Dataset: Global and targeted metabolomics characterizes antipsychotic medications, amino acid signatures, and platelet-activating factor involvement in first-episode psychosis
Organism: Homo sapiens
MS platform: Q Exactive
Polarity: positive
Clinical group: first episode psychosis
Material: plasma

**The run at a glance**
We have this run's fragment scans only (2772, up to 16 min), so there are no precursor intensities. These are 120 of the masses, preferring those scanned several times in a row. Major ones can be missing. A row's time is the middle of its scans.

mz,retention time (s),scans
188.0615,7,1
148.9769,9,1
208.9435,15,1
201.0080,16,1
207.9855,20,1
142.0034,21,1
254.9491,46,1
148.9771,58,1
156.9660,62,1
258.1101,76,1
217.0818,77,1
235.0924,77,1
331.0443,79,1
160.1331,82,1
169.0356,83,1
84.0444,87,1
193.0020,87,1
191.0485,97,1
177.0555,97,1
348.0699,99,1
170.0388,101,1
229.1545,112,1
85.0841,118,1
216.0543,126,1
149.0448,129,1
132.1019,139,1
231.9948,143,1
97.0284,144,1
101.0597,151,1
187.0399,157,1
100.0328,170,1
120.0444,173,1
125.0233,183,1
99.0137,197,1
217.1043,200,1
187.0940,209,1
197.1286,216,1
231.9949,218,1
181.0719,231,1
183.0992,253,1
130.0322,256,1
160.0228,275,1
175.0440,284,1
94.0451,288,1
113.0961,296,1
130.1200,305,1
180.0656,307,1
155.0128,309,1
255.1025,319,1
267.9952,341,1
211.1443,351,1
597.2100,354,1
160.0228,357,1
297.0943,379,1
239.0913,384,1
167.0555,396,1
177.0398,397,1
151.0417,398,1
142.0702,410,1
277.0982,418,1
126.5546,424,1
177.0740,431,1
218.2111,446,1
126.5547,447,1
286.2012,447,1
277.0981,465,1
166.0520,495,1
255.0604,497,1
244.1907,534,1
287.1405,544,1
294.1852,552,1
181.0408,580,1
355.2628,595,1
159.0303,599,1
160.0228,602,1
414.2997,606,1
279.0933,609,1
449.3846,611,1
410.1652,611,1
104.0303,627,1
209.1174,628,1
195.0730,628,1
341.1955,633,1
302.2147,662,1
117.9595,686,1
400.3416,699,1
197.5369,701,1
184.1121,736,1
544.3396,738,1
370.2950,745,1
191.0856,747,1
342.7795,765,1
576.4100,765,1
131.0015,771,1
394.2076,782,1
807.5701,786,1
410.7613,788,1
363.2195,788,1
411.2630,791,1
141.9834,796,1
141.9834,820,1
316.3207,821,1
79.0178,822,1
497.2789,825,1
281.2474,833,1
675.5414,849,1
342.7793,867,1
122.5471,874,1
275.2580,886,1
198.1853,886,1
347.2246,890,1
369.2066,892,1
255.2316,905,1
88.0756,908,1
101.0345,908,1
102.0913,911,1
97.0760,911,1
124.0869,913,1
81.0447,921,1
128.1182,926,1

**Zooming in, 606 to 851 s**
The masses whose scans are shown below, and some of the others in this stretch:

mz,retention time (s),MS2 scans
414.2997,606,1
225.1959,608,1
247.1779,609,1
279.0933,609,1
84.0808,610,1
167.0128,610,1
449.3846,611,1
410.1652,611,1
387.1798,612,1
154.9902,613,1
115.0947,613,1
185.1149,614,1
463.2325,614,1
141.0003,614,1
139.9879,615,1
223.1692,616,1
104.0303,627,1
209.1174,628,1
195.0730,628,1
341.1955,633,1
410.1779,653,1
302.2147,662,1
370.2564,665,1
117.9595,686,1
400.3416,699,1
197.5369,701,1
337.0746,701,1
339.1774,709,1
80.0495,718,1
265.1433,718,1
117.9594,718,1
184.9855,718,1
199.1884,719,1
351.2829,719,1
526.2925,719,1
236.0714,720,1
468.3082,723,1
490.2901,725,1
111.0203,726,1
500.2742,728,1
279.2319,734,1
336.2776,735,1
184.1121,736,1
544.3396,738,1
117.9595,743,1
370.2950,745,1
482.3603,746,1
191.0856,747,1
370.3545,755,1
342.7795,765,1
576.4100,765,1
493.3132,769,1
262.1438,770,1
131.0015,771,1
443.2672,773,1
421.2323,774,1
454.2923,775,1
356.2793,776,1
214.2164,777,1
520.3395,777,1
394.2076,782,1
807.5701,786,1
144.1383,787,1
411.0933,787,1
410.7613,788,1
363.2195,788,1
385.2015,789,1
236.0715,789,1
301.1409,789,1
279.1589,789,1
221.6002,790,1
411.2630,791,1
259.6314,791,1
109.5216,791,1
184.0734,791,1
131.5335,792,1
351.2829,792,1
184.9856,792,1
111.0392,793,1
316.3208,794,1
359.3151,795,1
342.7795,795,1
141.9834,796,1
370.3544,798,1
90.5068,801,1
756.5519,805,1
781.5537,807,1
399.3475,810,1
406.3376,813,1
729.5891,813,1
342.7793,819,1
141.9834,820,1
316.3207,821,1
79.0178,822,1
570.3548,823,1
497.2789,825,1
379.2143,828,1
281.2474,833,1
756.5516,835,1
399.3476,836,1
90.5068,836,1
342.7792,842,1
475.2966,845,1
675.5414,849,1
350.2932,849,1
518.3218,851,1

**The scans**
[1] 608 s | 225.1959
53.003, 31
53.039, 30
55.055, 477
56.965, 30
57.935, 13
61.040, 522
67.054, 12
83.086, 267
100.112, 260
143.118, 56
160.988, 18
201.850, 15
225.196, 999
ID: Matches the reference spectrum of Dicyclohexylurea. Formula C13H24N2O, ion [M+H]+, structure C1CCCCC1NC(=O)NC1CCCCC1. Regioisomers cannot be ruled out by MS2.
Assigned peaks:
225.196 = C13H25N2O+ (precursor)
143.118 = C7H15N2O+ from *NC(=O)NC1CCCCC1
100.112 = C6H14N+ from *NC1CCCCC1
83.086 = C6H11+ from *C1CCCCC1
55.055 = C4H7+

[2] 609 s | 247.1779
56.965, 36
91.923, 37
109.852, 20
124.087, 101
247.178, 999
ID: Appears at about the same time as scan 1, and the two masses fit one molecule, C13H24N2O, as [M+H]+ there and [M+Na]+ here. So this ion is probably C13H24N2NaO+.

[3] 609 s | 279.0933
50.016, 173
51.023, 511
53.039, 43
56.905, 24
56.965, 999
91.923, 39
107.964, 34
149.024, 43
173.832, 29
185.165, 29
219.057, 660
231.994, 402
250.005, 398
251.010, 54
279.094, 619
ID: Ion formula C18H16OP+; adduct and structure open. Much of the strong signal is not assigned to this ion.

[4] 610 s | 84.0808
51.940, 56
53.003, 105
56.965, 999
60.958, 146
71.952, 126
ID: Ion formula C5H10N+; adduct and structure open. A better scan would help confirm this. Much of the strong signal is not assigned to this ion.

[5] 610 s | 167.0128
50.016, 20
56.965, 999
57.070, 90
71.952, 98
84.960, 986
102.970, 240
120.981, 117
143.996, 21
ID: Likely inorganic or metal-containing ion. (p = 0.80)

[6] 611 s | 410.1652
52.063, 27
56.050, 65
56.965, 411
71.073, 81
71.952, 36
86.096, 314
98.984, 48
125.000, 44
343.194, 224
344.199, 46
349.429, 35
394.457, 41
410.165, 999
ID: Low-mass fragments fit 86.096 C5H12N+, 56.050 C3H6N+. Possible markers: 86.096 (leucine or isoleucine immonium). No formula scored well. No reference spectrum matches.

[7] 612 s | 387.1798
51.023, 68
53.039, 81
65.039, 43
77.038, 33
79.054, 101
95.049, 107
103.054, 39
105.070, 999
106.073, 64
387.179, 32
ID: Tentatively Cc1ccc(C2OC3COC(c4ccc(C)cc4)OC3C(C(O)CO)O2)cc1 (C22H26O6, [M+H]+). (p = 0.57).
Ranked candidates for C22H26O6 [M+H]+:
57% Cc1ccc(C2OC3COC(c4ccc(C)cc4)OC3C(C(O)CO)O2)cc1
43% none of these
Assigned peaks:
387.179 = C22H27O6+ (precursor)
105.070 = C8H9+
95.049 = C6H7O+
79.054 = C6H7+
65.039 = C5H5+
53.039 = C4H5+
51.023 = C4H3+

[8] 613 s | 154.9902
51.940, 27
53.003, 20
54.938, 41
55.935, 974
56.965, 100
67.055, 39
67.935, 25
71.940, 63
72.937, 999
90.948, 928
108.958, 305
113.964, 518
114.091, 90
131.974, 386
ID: Likely inorganic or metal-containing ion. (p = 0.80)

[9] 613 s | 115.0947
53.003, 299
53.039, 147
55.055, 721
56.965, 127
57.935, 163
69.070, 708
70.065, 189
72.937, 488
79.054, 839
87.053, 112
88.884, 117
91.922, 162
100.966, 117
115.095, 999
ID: Tentatively Caprolactam, OC1=NCCCCC1 (C6H11NO, [M+H]+). The selected precursor is its M+1 isotope peak. (p = 0.58)

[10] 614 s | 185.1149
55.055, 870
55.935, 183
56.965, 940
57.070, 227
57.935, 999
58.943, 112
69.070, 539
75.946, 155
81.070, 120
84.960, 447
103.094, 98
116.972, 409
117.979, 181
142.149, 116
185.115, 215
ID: Low-mass fragments fit 57.070 C4H9+. No formula scored well. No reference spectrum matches.

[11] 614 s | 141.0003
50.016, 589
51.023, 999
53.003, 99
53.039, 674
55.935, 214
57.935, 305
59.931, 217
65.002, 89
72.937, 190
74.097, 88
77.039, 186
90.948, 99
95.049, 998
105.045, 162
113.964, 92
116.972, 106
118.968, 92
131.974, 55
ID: [M+H-H2O]+ of C6H6O3S, probably Benzenesulfonic acid, O=S(=O)(O)c1ccccc1. (p = 0.78).
Ranked candidates for C6H6O3S [M+H-H2O]+:
78% Benzenesulfonic acid, O=S(=O)(O)c1ccccc1
22% none of these
Assigned peaks:
77.039 = C6H5+ phenyl
65.002 = C4HO+ loss of C2H4OS
53.039 = C4H5+ loss of C2O2S
53.003 = C3HO+ loss of C3H4OS
51.023 = C4H3+ loss of C2H2O2S
50.016 = C4H2+•

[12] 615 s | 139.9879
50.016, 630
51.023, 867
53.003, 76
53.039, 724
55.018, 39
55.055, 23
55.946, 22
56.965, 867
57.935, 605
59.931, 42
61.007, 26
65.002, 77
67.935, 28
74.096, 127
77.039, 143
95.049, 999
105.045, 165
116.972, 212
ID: No formula scored well. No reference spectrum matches.

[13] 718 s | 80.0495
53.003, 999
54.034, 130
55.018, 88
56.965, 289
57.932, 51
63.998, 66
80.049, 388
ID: Ion formula C5H6N+; adduct and structure open. Possibly formed in the source. Much of the strong signal is not assigned to this ion.

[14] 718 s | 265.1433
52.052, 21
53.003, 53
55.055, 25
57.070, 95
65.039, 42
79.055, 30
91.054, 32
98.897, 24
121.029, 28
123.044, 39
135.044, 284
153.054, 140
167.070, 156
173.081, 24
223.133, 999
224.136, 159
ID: Likely formula C15H20O4 ([M+H]+, ion C15H21O4+). (p = 0.71).
Assigned peaks:
223.133 = C13H19O3+ loss of C2H2O
167.070 = C9H11O3+ loss of C6H10O
153.054 = C8H9O3+
135.044 = C8H7O2+
65.039 = C5H5+
57.070 = C4H9+
53.003 = C3HO+

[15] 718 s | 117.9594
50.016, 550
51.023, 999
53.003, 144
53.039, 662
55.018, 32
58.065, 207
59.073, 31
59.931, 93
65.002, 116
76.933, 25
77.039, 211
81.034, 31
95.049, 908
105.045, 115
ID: No formula scored well. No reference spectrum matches.

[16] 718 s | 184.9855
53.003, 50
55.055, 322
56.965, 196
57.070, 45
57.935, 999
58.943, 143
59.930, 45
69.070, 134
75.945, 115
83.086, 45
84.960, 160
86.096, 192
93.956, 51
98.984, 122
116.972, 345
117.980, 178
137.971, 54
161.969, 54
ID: Likely inorganic or metal-containing ion. (p = 0.80)

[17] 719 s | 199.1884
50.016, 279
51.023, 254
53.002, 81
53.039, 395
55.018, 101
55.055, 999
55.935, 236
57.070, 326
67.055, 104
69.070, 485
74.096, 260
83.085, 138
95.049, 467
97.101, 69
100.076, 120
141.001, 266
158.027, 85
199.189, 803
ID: Likely formula C12H23NO ([M+H]+, ion C12H24NO+). The selected precursor is its M+1 isotope peak. (p = 0.92)

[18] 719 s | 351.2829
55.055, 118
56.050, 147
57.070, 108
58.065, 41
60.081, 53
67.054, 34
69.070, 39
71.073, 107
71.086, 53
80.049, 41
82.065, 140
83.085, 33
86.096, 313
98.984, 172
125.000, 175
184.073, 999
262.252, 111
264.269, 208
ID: Low-mass fragments fit 86.096 C5H12N+, 82.065 C5H8N+, 71.086 C5H11+, 60.081 C3H10N+, 57.070 C4H9+, 56.050 C3H6N+, 55.055 C4H7+. No formula scored well. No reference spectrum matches.

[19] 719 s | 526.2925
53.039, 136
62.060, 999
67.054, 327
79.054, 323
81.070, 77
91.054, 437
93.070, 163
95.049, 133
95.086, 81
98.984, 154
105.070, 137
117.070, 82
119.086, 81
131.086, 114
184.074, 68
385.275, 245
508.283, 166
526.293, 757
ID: Best ion formula, uncertain: C27H45NO7P+. (p = 0.75).
Assigned peaks:
526.293 = C27H45NO7P+ (precursor)
508.283 = C27H43NO6P+ loss of H2O
385.275 = C25H37O3+
184.074 = C5H15NO4P+
131.086 = C10H11+
119.086 = C9H11+
117.070 = C9H9+
105.070 = C8H9+
98.984 = H4O4P+
95.086 = C7H11+
95.049 = C6H7O+
93.070 = C7H9+
91.054 = C7H7+
81.070 = C6H9+
79.054 = C6H7+
67.054 = C5H7+
62.060 = C2H8NO+
53.039 = C4H5+

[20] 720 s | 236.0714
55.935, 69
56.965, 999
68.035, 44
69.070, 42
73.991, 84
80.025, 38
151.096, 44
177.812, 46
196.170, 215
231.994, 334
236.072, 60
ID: Best ion formula, uncertain: C15H10NO2+. Possibly formed in the source. Much of the strong signal is not assigned to this ion.

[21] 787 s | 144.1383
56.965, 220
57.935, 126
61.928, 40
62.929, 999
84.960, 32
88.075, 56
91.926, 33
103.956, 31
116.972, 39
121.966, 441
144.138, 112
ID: Ion formula C8H18NO+; adduct and structure open. A better scan would help confirm this. Much of the strong signal is not assigned to this ion.

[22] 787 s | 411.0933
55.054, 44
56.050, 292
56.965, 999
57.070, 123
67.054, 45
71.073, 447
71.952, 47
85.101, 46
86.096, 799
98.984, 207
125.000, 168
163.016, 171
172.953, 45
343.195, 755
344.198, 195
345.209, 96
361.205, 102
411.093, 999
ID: Low-mass fragments fit 86.096 C5H12N+, 57.070 C4H9+, 56.050 C3H6N+. No formula scored well. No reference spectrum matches.

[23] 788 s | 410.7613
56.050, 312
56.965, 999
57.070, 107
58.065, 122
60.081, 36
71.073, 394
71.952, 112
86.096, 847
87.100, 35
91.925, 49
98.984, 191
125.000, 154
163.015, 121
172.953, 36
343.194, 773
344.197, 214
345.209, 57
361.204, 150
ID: Low-mass fragments fit 86.096 C5H12N+, 58.065 C3H8N+, 57.070 C4H9+, 56.050 C3H6N+. No formula scored well. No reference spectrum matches.

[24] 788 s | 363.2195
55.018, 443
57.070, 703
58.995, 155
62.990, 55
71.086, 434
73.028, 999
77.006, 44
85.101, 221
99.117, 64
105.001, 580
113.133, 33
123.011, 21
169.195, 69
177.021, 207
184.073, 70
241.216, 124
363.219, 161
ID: Best ion formula, uncertain: C18H35O5S+. (p = 0.80).
Ranked candidates for C18H34O5S [M+H]+:
17% CCCCCCCCCCCCOC(=O)CCS(=O)CCC(=O)O (in silico)
83% none of these
Assigned peaks:
363.219 = C18H35O5S+ (precursor)
241.216 = C15H29O2+
177.021 = C6H9O4S+
169.195 = C12H25+
105.001 = C3H5O2S+
99.117 = C7H15+
85.101 = C6H13+
77.006 = C2H5OS+
73.028 = C3H5O2+
71.086 = C5H11+
62.990 = CH3OS+
58.995 = C2H3S+
57.070 = C4H9+
55.018 = C3H3O+

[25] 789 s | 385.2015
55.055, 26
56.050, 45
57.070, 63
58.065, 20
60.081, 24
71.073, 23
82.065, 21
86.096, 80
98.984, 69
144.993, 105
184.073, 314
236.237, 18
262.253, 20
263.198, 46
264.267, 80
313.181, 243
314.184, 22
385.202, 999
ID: Low-mass fragments fit 86.096 C5H12N+, 82.065 C5H8N+, 60.081 C3H10N+, 58.065 C3H8N+, 57.070 C4H9+, 56.050 C3H6N+, 55.055 C4H7+. No formula scored well. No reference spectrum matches.

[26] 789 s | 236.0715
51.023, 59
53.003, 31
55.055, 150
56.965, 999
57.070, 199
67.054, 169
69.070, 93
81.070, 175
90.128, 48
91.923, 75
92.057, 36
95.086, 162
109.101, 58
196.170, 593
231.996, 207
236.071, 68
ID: Low-mass fragments fit 81.070 C6H9+, 69.070 C5H9+, 67.054 C5H7+, 57.070 C4H9+, 55.055 C4H7+, 51.023 C4H3+. No formula scored well. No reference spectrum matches.

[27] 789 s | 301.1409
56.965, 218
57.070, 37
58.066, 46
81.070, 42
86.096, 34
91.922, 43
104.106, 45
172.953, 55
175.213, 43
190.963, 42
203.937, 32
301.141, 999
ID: Low-mass fragments fit 104.106 C5H14NO+, 86.096 C5H12N+, 81.070 C6H9+, 58.066 C3H8N+, 57.070 C4H9+. Possible markers: 104.106 (choline), 86.096 (leucine or isoleucine immonium). No formula scored well. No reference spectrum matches.

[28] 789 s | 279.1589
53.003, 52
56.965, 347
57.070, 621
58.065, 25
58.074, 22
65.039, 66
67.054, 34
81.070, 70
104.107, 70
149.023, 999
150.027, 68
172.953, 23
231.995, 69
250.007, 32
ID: Likely formula C16H22O4 ([M+H]+, ion C16H23O4+). (p = 0.80).
Ranked candidates for C16H22O4 [M+H]+:
28% Dibutyl phthalate, CCCCOC(=O)c1ccccc1C(=O)OCCCC
24% O=C1CCC2(CC1)OOC1(O2)C2CC3CC(C2)CC1C3
12% Diisobutyl phthalate, CC(C)COC(=O)c1ccccc1C(=O)OCC(C)C
5% Octyl hydrogen phthalate, CCCCCCCCOC(=O)c1ccccc1C(=O)O
31% none of these
Assigned peaks:
149.023 = C8H5O3+
81.070 = C6H9+
65.039 = C5H5+
57.070 = C4H9+
53.003 = C3HO+

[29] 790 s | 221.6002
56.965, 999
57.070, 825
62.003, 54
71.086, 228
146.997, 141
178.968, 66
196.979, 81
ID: No formula scored well. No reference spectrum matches.

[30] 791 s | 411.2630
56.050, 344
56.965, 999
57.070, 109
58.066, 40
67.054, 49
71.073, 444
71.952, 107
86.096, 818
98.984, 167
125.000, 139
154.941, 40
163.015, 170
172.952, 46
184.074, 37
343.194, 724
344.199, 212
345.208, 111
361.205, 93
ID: Low-mass fragments fit 86.096 C5H12N+, 57.070 C4H9+, 56.050 C3H6N+. No formula scored well. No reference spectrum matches.

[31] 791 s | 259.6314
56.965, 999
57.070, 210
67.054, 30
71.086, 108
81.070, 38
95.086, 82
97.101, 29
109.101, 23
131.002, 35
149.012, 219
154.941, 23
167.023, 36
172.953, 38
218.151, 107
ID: Low-mass fragments fit 57.070 C4H9+. No formula scored well. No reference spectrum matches.

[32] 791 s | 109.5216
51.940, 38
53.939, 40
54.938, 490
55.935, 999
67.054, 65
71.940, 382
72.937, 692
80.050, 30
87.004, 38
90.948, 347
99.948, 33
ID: Likely inorganic or metal-containing ion. (p = 0.80)

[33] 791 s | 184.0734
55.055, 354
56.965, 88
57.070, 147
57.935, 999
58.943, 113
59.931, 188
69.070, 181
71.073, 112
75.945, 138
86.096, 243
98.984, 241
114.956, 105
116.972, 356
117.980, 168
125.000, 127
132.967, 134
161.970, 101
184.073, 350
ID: Ion formula C5H15NO4P+; adduct and structure open. A better scan would help confirm this.

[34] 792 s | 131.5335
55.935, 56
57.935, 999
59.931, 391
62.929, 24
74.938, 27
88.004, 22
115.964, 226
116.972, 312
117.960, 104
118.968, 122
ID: Likely inorganic or metal-containing ion. (p = 0.80)

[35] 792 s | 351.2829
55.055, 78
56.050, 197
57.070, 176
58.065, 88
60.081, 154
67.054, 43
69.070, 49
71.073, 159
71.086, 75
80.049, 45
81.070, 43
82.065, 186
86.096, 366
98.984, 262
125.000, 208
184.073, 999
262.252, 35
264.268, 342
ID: Low-mass fragments fit 86.096 C5H12N+, 82.065 C5H8N+, 71.086 C5H11+, 60.081 C3H10N+, 58.065 C3H8N+, 57.070 C4H9+, 56.050 C3H6N+, 55.055 C4H7+. No formula scored well. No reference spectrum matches.

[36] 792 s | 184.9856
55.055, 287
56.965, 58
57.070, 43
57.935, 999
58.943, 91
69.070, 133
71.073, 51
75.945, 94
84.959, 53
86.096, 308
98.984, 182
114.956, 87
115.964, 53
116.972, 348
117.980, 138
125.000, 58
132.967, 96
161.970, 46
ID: Likely inorganic or metal-containing ion. (p = 0.80)

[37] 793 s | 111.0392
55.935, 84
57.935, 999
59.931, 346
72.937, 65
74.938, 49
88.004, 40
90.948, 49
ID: Likely inorganic or metal-containing ion. (p = 0.80)

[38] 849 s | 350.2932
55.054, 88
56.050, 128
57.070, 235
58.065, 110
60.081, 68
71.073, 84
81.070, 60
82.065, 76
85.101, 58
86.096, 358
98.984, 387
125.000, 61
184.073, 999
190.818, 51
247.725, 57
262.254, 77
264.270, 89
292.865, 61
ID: Low-mass fragments fit 86.096 C5H12N+, 85.101 C6H13+, 82.065 C5H8N+, 81.070 C6H9+, 60.081 C3H10N+, 58.065 C3H8N+, 57.070 C4H9+, 56.050 C3H6N+, 55.054 C4H7+. No formula scored well. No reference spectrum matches.

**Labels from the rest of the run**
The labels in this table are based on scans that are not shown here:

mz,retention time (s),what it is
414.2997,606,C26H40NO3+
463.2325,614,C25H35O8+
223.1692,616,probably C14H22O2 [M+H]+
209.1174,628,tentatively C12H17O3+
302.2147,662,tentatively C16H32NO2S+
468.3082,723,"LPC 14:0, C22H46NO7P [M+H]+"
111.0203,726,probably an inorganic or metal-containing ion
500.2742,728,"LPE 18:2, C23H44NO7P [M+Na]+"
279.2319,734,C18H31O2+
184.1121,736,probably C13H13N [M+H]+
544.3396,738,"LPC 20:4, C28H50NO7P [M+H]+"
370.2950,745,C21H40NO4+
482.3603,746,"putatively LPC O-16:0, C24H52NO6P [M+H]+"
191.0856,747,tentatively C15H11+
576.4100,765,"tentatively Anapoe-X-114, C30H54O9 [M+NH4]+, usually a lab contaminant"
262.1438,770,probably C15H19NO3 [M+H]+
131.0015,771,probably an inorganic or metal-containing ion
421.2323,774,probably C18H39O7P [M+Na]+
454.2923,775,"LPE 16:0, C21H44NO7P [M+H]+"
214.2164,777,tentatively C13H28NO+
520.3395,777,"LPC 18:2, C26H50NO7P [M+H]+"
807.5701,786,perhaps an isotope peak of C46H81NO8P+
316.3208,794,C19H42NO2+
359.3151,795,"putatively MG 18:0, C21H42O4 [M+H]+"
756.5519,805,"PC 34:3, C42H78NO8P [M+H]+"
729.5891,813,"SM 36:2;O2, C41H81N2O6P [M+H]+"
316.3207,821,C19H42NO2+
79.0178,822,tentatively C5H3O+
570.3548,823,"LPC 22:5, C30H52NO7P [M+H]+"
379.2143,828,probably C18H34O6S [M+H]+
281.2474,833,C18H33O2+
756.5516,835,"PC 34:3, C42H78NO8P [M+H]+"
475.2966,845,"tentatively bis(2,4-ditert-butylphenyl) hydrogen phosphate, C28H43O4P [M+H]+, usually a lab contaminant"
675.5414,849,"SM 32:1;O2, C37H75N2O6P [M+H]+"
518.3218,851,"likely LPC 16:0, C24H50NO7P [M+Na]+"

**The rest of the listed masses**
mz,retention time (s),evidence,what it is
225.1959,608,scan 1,"putatively Dicyclohexylurea, C13H24N2O [M+H]+, usually a lab contaminant"
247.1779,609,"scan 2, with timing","probably [M+Na]+ of the molecule that gives 225.1959 (putatively Dicyclohexylurea), usually a lab contaminant"
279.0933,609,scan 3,probably C18H16OP+ (the spectrum may be mixed)
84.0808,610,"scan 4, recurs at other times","probably C5H10N+ (the spectrum may be mixed) (perhaps background, or a peak's tail)"
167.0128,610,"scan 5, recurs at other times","probably an inorganic or metal-containing ion (perhaps background, or a peak's tail)"
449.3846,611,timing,"probably [2M+H]+ of the molecule that gives 225.1959 (putatively Dicyclohexylurea), usually a lab contaminant"
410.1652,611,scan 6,not assigned
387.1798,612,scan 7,"tentatively Cc1ccc(C2OC3COC(c4ccc(C)cc4)OC3C(C(O)CO)O2)cc1, C22H26O6 [M+H]+"
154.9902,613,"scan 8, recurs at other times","probably an inorganic or metal-containing ion (perhaps background, or a peak's tail)"
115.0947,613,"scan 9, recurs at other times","perhaps an isotope peak of C6H12NO+ (perhaps background, or a peak's tail)"
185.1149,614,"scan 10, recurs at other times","not assigned (perhaps background, or a peak's tail)"
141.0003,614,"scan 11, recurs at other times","likely Benzenesulfonic acid, C6H6O3S [M+H-H2O]+, usually a lab contaminant (perhaps background, or a peak's tail)"
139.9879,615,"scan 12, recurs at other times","not assigned (perhaps background, or a peak's tail)"
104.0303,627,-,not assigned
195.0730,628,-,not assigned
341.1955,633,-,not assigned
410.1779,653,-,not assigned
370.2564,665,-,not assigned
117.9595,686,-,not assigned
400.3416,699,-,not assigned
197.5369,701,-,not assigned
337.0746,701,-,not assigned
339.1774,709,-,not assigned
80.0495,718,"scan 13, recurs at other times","probably C5H6N+ (the spectrum may be mixed) (perhaps background, or a peak's tail)"
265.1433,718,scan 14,probably C15H20O4 [M+H]+
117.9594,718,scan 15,not assigned
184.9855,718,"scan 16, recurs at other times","probably an inorganic or metal-containing ion (perhaps background, or a peak's tail)"
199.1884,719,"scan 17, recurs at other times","perhaps an isotope peak of C12H24NO+ (perhaps background, or a peak's tail)"
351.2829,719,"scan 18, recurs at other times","not assigned (perhaps background, or a peak's tail)"
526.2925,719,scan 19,tentatively C27H45NO7P+
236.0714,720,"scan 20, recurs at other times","tentatively C15H10NO2+ (the spectrum may be mixed) (perhaps background, or a peak's tail)"
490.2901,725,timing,probably [M+Na]+ of the molecule that gives 468.3082 (LPC 14:0)
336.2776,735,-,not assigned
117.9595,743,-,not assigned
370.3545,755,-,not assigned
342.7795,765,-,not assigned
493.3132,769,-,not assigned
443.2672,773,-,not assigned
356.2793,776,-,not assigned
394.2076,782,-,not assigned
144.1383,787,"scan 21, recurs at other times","probably C8H18NO+ (the spectrum may be mixed) (perhaps background, or a peak's tail)"
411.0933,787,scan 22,not assigned
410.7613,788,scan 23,not assigned
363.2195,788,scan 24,tentatively C18H35O5S+
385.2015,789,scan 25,not assigned
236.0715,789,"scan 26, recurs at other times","not assigned (perhaps background, or a peak's tail)"
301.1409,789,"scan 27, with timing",probably [M+Na]+ of the molecule that gives 279.1589 (C16H22O4)
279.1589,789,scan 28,probably C16H22O4 [M+H]+
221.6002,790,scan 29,not assigned
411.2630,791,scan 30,not assigned
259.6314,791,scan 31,not assigned
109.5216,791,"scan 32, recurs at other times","probably an inorganic or metal-containing ion (perhaps background, or a peak's tail)"
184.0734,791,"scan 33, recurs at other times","probably C5H15NO4P+ (perhaps background, or a peak's tail)"
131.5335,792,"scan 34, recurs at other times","probably an inorganic or metal-containing ion (perhaps background, or a peak's tail)"
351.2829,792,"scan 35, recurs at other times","not assigned (perhaps background, or a peak's tail)"
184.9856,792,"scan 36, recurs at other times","probably an inorganic or metal-containing ion (perhaps background, or a peak's tail)"
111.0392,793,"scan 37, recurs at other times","probably an inorganic or metal-containing ion (perhaps background, or a peak's tail)"
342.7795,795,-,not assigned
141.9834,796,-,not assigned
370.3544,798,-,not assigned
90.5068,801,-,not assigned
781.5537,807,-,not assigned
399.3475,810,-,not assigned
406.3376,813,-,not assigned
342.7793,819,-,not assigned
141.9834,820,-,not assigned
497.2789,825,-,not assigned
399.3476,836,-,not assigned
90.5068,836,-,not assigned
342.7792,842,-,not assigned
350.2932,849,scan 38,not assigned

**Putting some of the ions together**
- At 608 s, 3 masses probably come from one molecule, putatively Dicyclohexylurea (C13H24N2O), usually a lab contaminant: 225.1959 [M+H]+, 247.1779 [M+Na]+ and 449.3846 [2M+H]+.
- At 723 s, 2 masses probably come from one molecule, LPC 14:0 (C22H46NO7P): 468.3082 [M+H]+ and 490.2901 [M+Na]+.
- At 789 s, 2 masses probably come from one molecule, C16H22O4: 279.1589 [M+H]+ and 301.1409 [M+Na]+.